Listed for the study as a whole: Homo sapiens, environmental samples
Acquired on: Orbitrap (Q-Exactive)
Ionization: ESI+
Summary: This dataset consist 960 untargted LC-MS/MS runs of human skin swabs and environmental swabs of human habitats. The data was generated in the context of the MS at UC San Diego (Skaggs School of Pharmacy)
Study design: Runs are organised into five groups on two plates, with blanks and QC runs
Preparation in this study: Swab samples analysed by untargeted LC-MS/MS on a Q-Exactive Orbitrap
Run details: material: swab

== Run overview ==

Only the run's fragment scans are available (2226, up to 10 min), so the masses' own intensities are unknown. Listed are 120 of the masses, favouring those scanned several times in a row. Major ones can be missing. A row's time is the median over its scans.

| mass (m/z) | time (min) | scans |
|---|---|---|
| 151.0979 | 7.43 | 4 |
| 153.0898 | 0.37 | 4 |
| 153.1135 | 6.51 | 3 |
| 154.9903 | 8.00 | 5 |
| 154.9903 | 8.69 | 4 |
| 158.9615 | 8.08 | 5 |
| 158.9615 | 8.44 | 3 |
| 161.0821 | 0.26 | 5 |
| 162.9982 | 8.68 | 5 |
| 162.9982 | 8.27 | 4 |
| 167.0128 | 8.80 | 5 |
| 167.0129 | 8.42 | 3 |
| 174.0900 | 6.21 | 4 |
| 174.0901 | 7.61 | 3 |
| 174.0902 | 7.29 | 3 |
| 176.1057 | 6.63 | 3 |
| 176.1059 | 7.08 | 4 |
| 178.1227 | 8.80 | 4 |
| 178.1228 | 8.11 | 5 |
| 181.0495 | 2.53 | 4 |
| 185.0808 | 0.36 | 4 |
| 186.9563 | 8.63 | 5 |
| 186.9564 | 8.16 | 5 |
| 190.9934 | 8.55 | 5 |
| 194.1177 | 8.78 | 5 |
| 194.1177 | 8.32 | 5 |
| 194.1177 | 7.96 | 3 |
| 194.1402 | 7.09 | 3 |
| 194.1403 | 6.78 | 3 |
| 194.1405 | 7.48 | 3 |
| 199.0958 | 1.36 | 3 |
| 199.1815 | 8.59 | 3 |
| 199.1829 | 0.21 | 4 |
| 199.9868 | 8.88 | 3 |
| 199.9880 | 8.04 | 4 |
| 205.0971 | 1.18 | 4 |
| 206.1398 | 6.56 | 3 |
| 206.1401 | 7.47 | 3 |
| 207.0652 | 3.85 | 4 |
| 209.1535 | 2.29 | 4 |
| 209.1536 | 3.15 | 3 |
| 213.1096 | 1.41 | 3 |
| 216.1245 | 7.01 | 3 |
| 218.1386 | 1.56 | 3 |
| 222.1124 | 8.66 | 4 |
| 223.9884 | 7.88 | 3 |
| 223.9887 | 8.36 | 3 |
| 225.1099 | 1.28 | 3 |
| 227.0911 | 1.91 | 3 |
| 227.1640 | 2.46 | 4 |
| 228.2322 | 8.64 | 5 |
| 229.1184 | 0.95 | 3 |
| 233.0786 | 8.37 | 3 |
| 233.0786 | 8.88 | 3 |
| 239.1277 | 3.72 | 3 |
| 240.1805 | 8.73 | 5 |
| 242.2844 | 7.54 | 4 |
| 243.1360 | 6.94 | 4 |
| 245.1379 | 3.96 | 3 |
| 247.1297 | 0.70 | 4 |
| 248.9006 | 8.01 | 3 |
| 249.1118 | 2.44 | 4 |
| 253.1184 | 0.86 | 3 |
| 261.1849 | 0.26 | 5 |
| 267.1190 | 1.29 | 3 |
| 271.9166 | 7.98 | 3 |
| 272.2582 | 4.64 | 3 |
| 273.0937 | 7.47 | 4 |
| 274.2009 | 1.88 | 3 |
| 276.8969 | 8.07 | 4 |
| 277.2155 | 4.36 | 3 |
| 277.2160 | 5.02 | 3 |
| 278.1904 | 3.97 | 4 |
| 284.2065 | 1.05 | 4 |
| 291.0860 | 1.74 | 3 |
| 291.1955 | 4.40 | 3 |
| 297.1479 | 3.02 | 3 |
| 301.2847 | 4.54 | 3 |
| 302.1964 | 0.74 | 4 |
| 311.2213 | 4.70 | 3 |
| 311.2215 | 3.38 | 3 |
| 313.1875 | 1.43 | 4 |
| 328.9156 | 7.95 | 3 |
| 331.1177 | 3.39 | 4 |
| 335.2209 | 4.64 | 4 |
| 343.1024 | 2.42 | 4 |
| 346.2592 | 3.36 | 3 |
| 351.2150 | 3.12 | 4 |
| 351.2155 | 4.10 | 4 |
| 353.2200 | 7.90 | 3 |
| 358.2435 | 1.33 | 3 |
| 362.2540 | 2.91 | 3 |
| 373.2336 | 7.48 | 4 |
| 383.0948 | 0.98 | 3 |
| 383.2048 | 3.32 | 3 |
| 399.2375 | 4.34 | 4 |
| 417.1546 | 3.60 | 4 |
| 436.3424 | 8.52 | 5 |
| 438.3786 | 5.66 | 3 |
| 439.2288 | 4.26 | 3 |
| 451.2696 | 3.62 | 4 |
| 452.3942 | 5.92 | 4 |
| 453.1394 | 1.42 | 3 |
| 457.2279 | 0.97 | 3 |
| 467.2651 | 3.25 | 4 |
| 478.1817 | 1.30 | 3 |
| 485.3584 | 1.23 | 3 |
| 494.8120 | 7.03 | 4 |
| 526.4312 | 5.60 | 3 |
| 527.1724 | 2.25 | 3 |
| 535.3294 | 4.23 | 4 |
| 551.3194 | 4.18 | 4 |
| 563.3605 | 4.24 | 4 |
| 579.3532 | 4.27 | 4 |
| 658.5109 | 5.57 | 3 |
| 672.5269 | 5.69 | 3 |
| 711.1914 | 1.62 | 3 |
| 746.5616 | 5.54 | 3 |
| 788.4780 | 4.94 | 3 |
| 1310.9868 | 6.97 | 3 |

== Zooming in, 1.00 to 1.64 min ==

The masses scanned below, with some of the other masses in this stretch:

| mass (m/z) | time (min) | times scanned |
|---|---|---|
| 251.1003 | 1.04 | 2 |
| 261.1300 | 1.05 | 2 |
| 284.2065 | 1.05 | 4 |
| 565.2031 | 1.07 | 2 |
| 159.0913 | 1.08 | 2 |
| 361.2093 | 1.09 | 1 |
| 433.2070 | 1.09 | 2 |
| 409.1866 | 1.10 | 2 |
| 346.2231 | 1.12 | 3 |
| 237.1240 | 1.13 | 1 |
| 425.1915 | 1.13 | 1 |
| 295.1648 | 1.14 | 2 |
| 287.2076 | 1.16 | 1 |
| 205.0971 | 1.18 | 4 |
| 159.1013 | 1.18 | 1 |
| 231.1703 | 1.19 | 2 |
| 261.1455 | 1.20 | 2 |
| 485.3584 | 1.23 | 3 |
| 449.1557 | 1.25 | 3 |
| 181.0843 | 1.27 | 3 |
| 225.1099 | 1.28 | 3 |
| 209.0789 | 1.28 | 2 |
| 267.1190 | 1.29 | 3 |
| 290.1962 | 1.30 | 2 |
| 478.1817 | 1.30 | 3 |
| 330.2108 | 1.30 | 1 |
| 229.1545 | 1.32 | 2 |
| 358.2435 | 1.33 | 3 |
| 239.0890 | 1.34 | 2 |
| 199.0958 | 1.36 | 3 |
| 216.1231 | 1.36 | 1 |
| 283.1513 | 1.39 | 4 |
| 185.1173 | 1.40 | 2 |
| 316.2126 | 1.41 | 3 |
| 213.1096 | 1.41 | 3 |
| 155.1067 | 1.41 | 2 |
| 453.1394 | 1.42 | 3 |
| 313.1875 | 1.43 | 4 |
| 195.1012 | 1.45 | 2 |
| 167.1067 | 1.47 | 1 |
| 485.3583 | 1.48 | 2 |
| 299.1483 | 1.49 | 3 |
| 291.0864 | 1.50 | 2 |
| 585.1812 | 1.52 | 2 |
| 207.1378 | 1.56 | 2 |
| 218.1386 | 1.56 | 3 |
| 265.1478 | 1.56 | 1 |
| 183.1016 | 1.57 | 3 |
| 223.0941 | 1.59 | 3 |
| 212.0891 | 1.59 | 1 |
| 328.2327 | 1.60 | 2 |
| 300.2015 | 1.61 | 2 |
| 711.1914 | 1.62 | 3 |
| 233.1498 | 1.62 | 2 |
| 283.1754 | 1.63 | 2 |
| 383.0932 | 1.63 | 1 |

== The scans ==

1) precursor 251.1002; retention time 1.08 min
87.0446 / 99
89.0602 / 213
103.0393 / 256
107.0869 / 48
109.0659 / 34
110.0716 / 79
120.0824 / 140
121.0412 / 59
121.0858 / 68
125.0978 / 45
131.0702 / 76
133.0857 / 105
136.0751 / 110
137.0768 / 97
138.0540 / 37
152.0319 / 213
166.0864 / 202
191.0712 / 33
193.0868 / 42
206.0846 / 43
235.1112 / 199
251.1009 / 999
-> Ion C10H16N2NaO4+, likely [M+Na]+ of C10H16N2O4; structure open. (p = 0.76).
Candidates for C10H16N2O4 [M+Na]+, with the chance of each:
3-(3,6-dioxo-5-propan-2-ylpiperazin-2-yl)propanoic acid, CC(C)C1NC(=O)C(CCC(=O)O)NC1=O, p=0.37
something else, p=0.63
Assigned peaks:
87.0446 = C4H7O2+
89.0602 = C4H9O2+
103.0393 = C4H7O3+
131.0702 = C6H11O3+
133.0857 = C6H13O3+
136.0751 = C8H10NO+
152.0319 = C5H7NNaO3+ (C5H9NO lost)
166.0864 = C9H12NO2+ (CH4NNaO2 lost)
251.1009 = C10H16N2NaO4+ precursor

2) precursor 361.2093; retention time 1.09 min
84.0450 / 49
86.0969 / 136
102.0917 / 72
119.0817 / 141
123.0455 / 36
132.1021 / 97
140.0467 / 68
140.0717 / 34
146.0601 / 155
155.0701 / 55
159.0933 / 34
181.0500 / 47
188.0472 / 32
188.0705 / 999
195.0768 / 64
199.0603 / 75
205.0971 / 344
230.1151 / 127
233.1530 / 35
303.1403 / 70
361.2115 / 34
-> Ion C20H29N2O4+, likely [M+H]+ of C20H28N2O4; structure open. (p = 0.75).
Assigned peaks:
84.0450 = C4H6NO+
86.0969 = C5H12N+
102.0917 = C5H12NO+
119.0817 = C4H11N2O2+
132.1021 = C6H14NO2+
146.0601 = C9H8NO+
155.0701 = C8H11O3+
181.0500 = C9H9O4+
188.0705 = C11H10NO2+
195.0768 = C9H11N2O3+
205.0971 = C11H13N2O2+
361.2115 = C20H29N2O4+ precursor

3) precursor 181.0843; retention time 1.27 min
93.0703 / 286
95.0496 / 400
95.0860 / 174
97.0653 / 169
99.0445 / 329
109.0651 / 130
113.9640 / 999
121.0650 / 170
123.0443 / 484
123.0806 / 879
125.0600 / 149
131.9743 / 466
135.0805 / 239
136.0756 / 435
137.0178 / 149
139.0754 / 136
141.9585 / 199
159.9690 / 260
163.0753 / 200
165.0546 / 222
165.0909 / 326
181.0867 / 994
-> Low-mass fragments fit 136.0756 C8H10NO+, 125.0600 C7H9O2+, 123.0443 C7H7O2+, 121.0650 C8H9O+, 109.0651 C7H9O+, 99.0445 C5H7O2+, 97.0653 C6H9O+, 95.0860 C7H11+. Formula: undetermined. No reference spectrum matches.

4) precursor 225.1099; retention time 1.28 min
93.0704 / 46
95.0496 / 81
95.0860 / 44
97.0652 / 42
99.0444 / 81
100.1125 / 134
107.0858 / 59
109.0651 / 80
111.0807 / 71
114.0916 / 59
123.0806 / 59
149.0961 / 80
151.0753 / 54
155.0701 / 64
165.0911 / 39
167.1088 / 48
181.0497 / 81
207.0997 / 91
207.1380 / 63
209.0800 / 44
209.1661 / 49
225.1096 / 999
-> Tentative composition C10H18NaO4+. This scan alone may not settle the call. (p = 0.76).
Assigned peaks:
93.0704 = C7H9+
95.0496 = C6H7O+
95.0860 = C7H11+
97.0652 = C6H9O+
99.0444 = C5H7O2+
107.0858 = C8H11+
109.0651 = C7H9O+
111.0807 = C7H11O+
149.0961 = C10H13O+
151.0753 = C9H11O2+
155.0701 = C8H11O3+
165.0911 = C10H13O2+
207.0997 = C10H16NaO3+ (H2O lost)
225.1096 = C10H18NaO4+ precursor

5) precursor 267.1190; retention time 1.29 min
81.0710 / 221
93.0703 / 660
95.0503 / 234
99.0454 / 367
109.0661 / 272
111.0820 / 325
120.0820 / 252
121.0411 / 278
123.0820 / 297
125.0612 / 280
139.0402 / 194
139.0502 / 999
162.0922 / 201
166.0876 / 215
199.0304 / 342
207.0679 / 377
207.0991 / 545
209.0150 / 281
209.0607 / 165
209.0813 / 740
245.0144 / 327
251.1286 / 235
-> Neutral losses: C2H4O2 to 207.0991. Low-mass fragments fit 93.0703 C7H9+. Formula: undetermined. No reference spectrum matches.

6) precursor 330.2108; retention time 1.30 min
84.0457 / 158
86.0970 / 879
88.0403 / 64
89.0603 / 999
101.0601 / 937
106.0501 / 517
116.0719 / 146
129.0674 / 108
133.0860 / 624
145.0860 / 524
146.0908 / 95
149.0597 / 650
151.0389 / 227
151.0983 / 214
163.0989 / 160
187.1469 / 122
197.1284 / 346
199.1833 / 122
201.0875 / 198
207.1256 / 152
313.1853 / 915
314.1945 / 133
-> Neutral losses: NH3 to 313.1853. Low-mass fragments fit 145.0860 C7H13O3+, 133.0860 C6H13O3+, 106.0501 C3H8NO3+, 101.0601 C5H9O2+, 89.0603 C4H9O2+, 86.0970 C5H12N+. Formula: undetermined. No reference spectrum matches.

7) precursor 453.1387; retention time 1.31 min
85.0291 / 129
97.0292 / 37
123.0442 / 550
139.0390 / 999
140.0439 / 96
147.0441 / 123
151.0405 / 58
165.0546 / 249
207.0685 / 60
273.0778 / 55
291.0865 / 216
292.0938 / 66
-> Tentatively Catechin 7-O-glucopyranoside, OCC1OC(Oc2cc(O)c3c(c2)OC(c2ccc(O)c(O)c2)C(O)C3)C(O)C(O)C1O or a related isomer (C21H24O11, [M+H]+). (p = 0.50). Likely class: Flavonoids.
Assigned peaks:
85.0291 = C4H5O2+
123.0442 = C7H7O2+
139.0390 = C7H7O3+
147.0441 = C9H7O2+
165.0546 = C9H9O3+
291.0865 = C15H15O6+

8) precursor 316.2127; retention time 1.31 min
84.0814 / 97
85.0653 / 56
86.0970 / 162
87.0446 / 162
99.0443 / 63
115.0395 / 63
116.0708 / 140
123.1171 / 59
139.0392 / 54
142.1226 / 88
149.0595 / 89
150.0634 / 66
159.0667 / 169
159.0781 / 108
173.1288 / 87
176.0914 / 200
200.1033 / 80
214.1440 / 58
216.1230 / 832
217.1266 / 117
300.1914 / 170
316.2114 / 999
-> Ion C16H30NO5+, likely [M+H]+ of C16H29NO5; structure open. This scan alone may not settle the call. (p = 0.73).
Candidates for C16H29NO5 [M+H]+, with the chance of each:
COC(=O)CCC(=O)OCCN1C(C)(C)CC(O)CC1(C)C, p=0.28
C=C(CC(=O)OC)OOCCN1C(C)(C)CC(O)CC1(C)C, p=0.17
something else, p=0.55
Assigned peaks:
84.0814 = C5H10N+
85.0653 = C5H9O+
86.0970 = C5H12N+
87.0446 = C4H7O2+
99.0443 = C5H7O2+
115.0395 = C5H7O3+
116.0708 = C5H10NO2+
123.1171 = C9H15+
139.0392 = C7H7O3+
142.1226 = C8H16NO+
149.0595 = C9H9O2+
176.0914 = C7H14NO4+
214.1440 = C11H20NO3+
216.1230 = C10H18NO4+
316.2114 = C16H30NO5+ precursor

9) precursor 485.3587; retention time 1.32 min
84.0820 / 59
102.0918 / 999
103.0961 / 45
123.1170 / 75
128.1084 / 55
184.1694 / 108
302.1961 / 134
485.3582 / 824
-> [M+H]+ of C26H48N2O6, probably CC1(C)CC(OC(=O)CCC(=O)OC2CC(C)(C)N(CCO)C(C)(C)C2)CC(C)(C)N1CCO. (p = 0.72). Likely class: Piperidines.
Candidates for C26H48N2O6 [M+H]+, with the chance of each:
CC1(C)CC(OC(=O)CCC(=O)OC2CC(C)(C)N(CCO)C(C)(C)C2)CC(C)(C)N1CCO, p=0.72
CCON1C(C)(C)CC(OC(=O)CCC(=O)OC2CC(C)(C)N(OCC)C(C)(C)C2)CC1(C)C, p=0.04
something else, p=0.24
Assigned peaks:
102.0918 = C5H12NO+
123.1170 = C9H15+
184.1694 = C11H22NO+ from *C1CC(C)(C)N(CCO)C(C)(C)C1
302.1961 = C15H28NO5+ from *OC(=O)CCC(=O)OC1CC(C)(C)N(CCO)C(C)(C)C1
485.3582 = C26H49N2O6+ precursor

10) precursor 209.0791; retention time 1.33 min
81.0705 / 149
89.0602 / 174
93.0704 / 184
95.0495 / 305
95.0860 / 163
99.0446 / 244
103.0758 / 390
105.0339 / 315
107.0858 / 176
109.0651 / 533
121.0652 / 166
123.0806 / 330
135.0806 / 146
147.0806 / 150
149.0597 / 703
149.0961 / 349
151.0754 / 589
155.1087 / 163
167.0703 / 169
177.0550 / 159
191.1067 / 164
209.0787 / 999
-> Tentative composition C9H14NaO4+. This spectrum alone may not be enough to confirm it. (p = 0.67).
Assigned peaks:
81.0705 = C6H9+
89.0602 = C4H9O2+
93.0704 = C7H9+
95.0495 = C6H7O+
95.0860 = C7H11+
99.0446 = C5H7O2+
103.0758 = C5H11O2+
105.0339 = C7H5O+
107.0858 = C8H11+
109.0651 = C7H9O+
121.0652 = C8H9O+
149.0597 = C9H9O2+
151.0754 = C9H11O2+
167.0703 = C9H11O3+
209.0787 = C9H14NaO4+ precursor

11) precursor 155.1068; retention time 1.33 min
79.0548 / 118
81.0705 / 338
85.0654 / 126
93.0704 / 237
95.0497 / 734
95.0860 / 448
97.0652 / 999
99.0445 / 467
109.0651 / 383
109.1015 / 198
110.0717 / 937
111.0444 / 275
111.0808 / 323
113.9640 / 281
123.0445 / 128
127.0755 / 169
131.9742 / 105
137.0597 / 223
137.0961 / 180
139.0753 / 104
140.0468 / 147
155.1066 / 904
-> Ion C9H15O2+, likely [M+H]+ of C9H14O2; structure open. (p = 0.83).
Assigned peaks:
79.0548 = C6H7+ (C3H8O2 lost)
81.0705 = C6H9+ (C3H6O2 lost)
85.0654 = C5H9O+ (C4H6O lost)
93.0704 = C7H9+ (C2H6O2 lost)
95.0497 = C6H7O+ (C3H8O lost)
95.0860 = C7H11+ (C2H4O2 lost)
97.0652 = C6H9O+ (C3H6O lost)
99.0445 = C5H7O2+ (C4H8 lost)
109.0651 = C7H9O+ (C2H6O lost)
109.1015 = C8H13+ (CH2O2 lost)
111.0444 = C6H7O2+ (C3H8 lost)
111.0808 = C7H11O+ (C2H4O lost)
127.0755 = C7H11O2+ (C2H4 lost)
137.0961 = C9H13O+ (H2O lost)
139.0753 = C8H11O2+ (CH4 lost)
155.1066 = C9H15O2+ precursor

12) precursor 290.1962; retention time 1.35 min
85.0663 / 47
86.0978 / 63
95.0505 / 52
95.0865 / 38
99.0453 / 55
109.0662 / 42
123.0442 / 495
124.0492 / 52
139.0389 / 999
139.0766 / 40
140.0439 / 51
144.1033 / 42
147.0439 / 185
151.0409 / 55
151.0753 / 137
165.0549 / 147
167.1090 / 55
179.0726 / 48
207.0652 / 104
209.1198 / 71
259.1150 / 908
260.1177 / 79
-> Tentative composition C14H28NO5+. This scan alone may not settle the call. (p = 0.78).
Assigned peaks:
123.0442 = C7H7O2+
139.0389 = C7H7O3+
147.0439 = C9H7O2+
151.0753 = C9H11O2+

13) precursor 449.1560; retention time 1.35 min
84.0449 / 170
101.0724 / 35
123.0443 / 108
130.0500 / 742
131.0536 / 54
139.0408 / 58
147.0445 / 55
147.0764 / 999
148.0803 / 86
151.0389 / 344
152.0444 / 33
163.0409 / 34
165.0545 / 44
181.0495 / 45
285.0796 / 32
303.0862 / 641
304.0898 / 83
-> Ion C21H25N2O9+, likely [M+H]+ of C21H24N2O9; structure open. (p = 0.88).
Candidates for C21H24N2O9 [M+H]+, with the chance of each:
NC(=O)CCC(NCc1c(O)cc(O)c2c1OC(c1ccc(O)c(O)c1)C(O)C2)C(=O)O (in silico), p=0.15
something else, p=0.85
Assigned peaks:
84.0449 = C4H6NO+
123.0443 = C7H7O2+
130.0500 = C5H8NO3+
147.0445 = C9H7O2+
147.0764 = C5H11N2O3+
151.0389 = C8H7O3+
165.0545 = C9H9O3+
181.0495 = C9H9O4+
303.0862 = C16H15O6+

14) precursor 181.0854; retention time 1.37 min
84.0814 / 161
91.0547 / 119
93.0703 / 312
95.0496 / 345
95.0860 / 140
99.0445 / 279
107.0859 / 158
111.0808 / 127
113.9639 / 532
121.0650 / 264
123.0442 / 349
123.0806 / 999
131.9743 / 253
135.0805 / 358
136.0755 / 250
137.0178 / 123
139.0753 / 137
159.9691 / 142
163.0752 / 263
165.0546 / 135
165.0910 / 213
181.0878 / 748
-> Neutral losses: H2O to 163.0752, C2H4O2 to 121.0650, C2H2O3 to 107.0859, C3H2O3 to 95.0860. Low-mass fragments fit 123.0442 C7H7O2+, 121.0650 C8H9O+, 111.0808 C7H11O+, 107.0859 C8H11+, 99.0445 C5H7O2+, 95.0860 C7H11+, 95.0496 C6H7O+, 93.0703 C7H9+, 91.0547 C7H7+. Formula: undetermined. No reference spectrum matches.

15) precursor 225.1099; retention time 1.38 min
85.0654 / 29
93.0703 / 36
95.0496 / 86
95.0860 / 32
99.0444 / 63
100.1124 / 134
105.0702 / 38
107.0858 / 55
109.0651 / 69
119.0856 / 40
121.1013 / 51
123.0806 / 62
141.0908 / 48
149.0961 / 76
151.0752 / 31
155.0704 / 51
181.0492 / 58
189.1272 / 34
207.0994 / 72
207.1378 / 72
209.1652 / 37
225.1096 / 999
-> Neutral losses: H2O to 207.0994. Low-mass fragments fit 155.0704 C8H11O3+, 99.0444 C5H7O2+, 95.0860 C7H11+, 85.0654 C5H9O+. Formula: undetermined. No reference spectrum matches.

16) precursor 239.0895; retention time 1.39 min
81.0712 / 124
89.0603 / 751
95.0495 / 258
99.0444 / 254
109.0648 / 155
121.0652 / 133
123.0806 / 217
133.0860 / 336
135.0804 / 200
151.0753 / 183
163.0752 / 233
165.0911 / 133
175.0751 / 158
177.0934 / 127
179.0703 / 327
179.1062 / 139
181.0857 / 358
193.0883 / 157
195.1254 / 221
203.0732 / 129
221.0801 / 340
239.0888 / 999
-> Tentative composition C10H16NaO5+. This scan alone may not settle the call.

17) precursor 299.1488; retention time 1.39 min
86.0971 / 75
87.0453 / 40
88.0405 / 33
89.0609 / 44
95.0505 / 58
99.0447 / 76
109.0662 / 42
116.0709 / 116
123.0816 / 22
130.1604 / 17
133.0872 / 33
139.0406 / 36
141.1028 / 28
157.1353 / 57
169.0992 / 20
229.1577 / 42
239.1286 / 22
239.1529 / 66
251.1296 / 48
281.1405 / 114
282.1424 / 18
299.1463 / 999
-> Tentative composition C14H20N4NaO2+. This ion alone may not settle the call.

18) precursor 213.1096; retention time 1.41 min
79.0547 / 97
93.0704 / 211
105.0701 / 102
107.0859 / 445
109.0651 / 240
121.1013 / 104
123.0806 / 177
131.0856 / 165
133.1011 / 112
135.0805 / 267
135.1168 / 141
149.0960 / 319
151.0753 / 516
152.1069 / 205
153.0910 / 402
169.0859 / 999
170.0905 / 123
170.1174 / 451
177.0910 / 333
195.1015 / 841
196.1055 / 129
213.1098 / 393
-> Formula: undetermined. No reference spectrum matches.

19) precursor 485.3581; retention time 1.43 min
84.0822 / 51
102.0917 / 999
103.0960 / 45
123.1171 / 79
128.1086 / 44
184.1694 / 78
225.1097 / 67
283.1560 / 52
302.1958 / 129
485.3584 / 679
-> [M+H]+ of C26H48N2O6, probably CC1(C)CC(OC(=O)CCC(=O)OC2CC(C)(C)N(CCO)C(C)(C)C2)CC(C)(C)N1CCO. (p = 0.72).
Candidates for C26H48N2O6 [M+H]+, with the chance of each:
CC1(C)CC(OC(=O)CCC(=O)OC2CC(C)(C)N(CCO)C(C)(C)C2)CC(C)(C)N1CCO, p=0.72
CCON1C(C)(C)CC(OC(=O)CCC(=O)OC2CC(C)(C)N(OCC)C(C)(C)C2)CC1(C)C, p=0.04
something else, p=0.24
Assigned peaks:
102.0917 = C5H12NO+
123.1171 = C9H15+
184.1694 = C11H22NO+ from *C1CC(C)(C)N(CCO)C(C)(C)C1
302.1958 = C15H28NO5+ from *OC(=O)CCC(=O)OC1CC(C)(C)N(CCO)C(C)(C)C1
485.3584 = C26H49N2O6+ precursor

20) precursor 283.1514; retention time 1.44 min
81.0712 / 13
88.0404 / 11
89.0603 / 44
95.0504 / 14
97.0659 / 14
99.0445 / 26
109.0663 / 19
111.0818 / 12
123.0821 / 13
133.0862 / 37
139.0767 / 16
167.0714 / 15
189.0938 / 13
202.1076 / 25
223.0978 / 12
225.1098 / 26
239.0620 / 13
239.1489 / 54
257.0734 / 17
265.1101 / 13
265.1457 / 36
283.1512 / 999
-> Tentative composition C13H24NaO5+.

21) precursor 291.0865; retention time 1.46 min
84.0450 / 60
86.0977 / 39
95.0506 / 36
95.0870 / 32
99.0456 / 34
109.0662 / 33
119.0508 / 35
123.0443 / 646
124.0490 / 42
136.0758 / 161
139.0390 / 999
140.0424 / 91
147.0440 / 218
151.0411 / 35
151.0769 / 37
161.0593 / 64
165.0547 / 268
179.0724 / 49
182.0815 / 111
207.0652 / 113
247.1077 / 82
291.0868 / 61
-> [M+H]+ of C15H14O6, probably epicatechin, Oc1cc(O)c2c(c1)OC(c1ccc(O)c(O)c1)C(O)C2. (p = 0.81). Likely class: Flavonoids.
Candidates for C15H14O6 [M+H]+, with the chance of each:
epicatechin, Oc1cc(O)c2c(c1)OC(c1ccc(O)c(O)c1)C(O)C2, p=0.81
something else, p=0.19
Assigned peaks:
123.0443 = C7H7O2+
139.0390 = C7H7O3+
147.0440 = C9H7O2+
161.0593 = C10H9O2+
165.0547 = C9H9O3+
207.0652 = C11H11O4+ (C4H4O2 lost)
291.0868 = C15H15O6+ precursor

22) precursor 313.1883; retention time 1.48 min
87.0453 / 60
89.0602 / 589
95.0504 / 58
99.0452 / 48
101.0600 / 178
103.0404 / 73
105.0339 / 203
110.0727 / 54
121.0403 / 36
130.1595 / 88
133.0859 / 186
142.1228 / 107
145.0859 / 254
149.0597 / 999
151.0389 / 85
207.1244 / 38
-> Low-mass fragments fit 142.1228 C8H16NO+, 133.0859 C6H13O3+, 130.1595 C8H20N+, 101.0600 C5H9O2+, 89.0602 C4H9O2+. Formula: undetermined. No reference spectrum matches.

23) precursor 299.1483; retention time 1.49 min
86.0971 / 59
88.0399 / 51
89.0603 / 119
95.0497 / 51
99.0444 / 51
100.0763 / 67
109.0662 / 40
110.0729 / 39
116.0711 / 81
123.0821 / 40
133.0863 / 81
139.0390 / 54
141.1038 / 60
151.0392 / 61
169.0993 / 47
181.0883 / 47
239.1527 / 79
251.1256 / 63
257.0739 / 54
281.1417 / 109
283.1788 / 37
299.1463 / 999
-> Tentative composition C14H20N4NaO2+. This ion alone may not settle the call.

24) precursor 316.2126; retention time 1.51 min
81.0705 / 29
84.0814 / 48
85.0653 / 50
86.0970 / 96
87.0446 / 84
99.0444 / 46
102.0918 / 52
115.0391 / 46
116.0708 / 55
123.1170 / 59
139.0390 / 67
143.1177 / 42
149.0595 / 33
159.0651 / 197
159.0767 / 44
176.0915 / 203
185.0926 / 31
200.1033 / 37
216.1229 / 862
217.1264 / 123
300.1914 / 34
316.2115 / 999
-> Ion C16H30NO5+, likely [M+H]+ of C16H29NO5; structure open. (p = 0.70).
Candidates for C16H29NO5 [M+H]+, with the chance of each:
COC(=O)CCC(=O)OCCN1C(C)(C)CC(O)CC1(C)C, p=0.42
something else, p=0.58
Assigned peaks:
84.0814 = C5H10N+
85.0653 = C5H9O+
86.0970 = C5H12N+
87.0446 = C4H7O2+
99.0444 = C5H7O2+
102.0918 = C5H12NO+
115.0391 = C5H7O3+
116.0708 = C5H10NO2+
123.1170 = C9H15+
139.0390 = C7H7O3+
159.0651 = C7H11O4+
176.0915 = C7H14NO4+
216.1229 = C10H18NO4+
316.2115 = C16H30NO5+ precursor

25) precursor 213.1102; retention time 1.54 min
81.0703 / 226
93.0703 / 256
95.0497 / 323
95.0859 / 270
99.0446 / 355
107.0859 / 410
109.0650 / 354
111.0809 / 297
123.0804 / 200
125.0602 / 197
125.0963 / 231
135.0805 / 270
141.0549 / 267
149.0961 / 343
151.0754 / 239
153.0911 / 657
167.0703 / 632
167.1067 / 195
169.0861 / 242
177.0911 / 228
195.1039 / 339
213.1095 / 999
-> Low-mass fragments fit 149.0961 C10H13O+, 141.0549 C7H9O3+. Formula: undetermined. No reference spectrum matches.

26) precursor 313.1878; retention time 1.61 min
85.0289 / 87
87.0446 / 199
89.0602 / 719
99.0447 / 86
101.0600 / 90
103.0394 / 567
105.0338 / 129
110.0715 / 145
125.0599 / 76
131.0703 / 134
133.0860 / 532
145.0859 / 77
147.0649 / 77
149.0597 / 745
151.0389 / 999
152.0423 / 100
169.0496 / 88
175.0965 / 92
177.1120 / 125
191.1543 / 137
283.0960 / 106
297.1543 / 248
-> Low-mass fragments fit 133.0860 C6H13O3+, 125.0599 C7H9O2+, 103.0394 C4H7O3+, 101.0600 C5H9O2+, 99.0447 C5H7O2+, 89.0602 C4H9O2+, 87.0446 C4H7O2+, 85.0289 C4H5O2+. Formula: undetermined. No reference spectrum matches.

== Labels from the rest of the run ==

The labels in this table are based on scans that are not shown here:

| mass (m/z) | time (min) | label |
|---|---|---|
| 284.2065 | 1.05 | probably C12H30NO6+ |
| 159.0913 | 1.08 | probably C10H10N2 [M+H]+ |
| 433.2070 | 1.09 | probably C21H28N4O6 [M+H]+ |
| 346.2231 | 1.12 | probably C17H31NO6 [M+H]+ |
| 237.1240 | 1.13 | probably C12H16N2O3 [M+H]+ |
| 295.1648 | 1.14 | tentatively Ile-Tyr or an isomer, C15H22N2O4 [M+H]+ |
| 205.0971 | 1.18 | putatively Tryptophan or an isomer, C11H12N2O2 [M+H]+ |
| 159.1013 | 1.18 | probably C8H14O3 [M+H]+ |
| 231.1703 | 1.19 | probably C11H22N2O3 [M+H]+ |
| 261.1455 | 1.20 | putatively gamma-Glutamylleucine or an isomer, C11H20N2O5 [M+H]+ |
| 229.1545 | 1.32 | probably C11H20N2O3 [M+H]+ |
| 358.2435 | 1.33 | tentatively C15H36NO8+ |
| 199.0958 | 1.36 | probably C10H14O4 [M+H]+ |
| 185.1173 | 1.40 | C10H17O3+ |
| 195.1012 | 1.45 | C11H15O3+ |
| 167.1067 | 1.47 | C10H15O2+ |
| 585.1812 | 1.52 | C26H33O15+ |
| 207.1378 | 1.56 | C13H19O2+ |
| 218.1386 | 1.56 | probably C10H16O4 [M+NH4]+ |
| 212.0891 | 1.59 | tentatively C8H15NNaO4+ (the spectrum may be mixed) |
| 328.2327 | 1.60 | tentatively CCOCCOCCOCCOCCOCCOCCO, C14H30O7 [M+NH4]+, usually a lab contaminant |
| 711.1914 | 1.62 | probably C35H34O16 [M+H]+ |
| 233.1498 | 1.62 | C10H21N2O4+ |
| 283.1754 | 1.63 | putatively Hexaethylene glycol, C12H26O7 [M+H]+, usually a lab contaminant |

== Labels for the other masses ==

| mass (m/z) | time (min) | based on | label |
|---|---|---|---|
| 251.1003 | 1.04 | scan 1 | probably C10H16N2O4 [M+Na]+ |
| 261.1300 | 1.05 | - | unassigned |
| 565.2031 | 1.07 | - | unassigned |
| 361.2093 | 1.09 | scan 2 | probably C20H28N2O4 [M+H]+ |
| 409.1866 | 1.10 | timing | probably [2M+H]+ of the molecule that gives 205.0971 (putatively Tryptophan or an isomer) |
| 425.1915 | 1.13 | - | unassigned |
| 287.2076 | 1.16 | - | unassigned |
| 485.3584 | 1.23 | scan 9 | likely CC1(C)CC(OC(=O)CCC(=O)OC2CC(C)(C)N(CCO)C(C)(C)C2)CC(C)(C)N1CCO, C26H48N2O6 [M+H]+, usually a lab contaminant |
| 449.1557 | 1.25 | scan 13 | probably C21H24N2O9 [M+H]+ |
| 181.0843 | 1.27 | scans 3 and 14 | unassigned |
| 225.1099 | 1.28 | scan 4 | tentatively C10H18NaO4+ |
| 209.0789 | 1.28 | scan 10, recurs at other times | tentatively C9H14NaO4+ (perhaps background, or a peak's tail) |
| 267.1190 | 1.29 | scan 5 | unassigned |
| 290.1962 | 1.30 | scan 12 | tentatively C14H28NO5+ |
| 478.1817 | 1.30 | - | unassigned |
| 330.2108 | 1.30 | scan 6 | unassigned |
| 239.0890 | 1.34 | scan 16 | tentatively C10H16NaO5+ |
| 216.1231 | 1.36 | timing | probably [M+NH4]+ of the molecule that gives 199.0958 (C10H14O4) |
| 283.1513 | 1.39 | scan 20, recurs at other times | tentatively C13H24NaO5+ (perhaps background, or a peak's tail) |
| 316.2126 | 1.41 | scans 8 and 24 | probably C16H29NO5 [M+H]+ |
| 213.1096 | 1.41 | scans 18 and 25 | unassigned |
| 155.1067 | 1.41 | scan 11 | probably C9H14O2 [M+H]+ |
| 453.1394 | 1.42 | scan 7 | tentatively Catechin 7-O-glucopyranoside or an isomer, C21H24O11 [M+H]+ |
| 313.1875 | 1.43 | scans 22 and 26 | unassigned |
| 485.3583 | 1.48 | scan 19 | likely CC1(C)CC(OC(=O)CCC(=O)OC2CC(C)(C)N(CCO)C(C)(C)C2)CC(C)(C)N1CCO, C26H48N2O6 [M+H]+, usually a lab contaminant |
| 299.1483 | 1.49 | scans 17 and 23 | tentatively C14H20N4NaO2+ |
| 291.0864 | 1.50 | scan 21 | likely epicatechin, C15H14O6 [M+H]+ |
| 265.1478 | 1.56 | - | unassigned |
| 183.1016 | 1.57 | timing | probably [M+H-H2O]+ of the molecule that gives 218.1386 (C10H16O4) |
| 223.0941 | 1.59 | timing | probably [M+Na]+ of the molecule that gives 218.1386 (C10H16O4) |
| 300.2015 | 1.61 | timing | probably [M+NH4]+ of the molecule that gives 283.1754 (putatively Hexaethylene glycol), usually a lab contaminant |
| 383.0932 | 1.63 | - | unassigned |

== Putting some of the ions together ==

- At 1.18 min, 2 masses probably come from one molecule, putatively Tryptophan or an isomer (C11H12N2O2): 205.0971 [M+H]+ and 409.1866 [2M+H]+.
- At 1.36 min, 2 masses probably come from one molecule, C10H14O4: 199.0958 [M+H]+ and 216.1231 [M+NH4]+.
- At 1.56 min, 3 masses probably come from one molecule, C10H16O4: 218.1386 [M+NH4]+, 223.0941 [M+Na]+ and 183.1016 [M+H-H2O]+.
- At 1.63 min, 2 masses probably come from one molecule, putatively Hexaethylene glycol (C12H26O7), usually a lab contaminant: 283.1754 [M+H]+ and 300.2015 [M+NH4]+.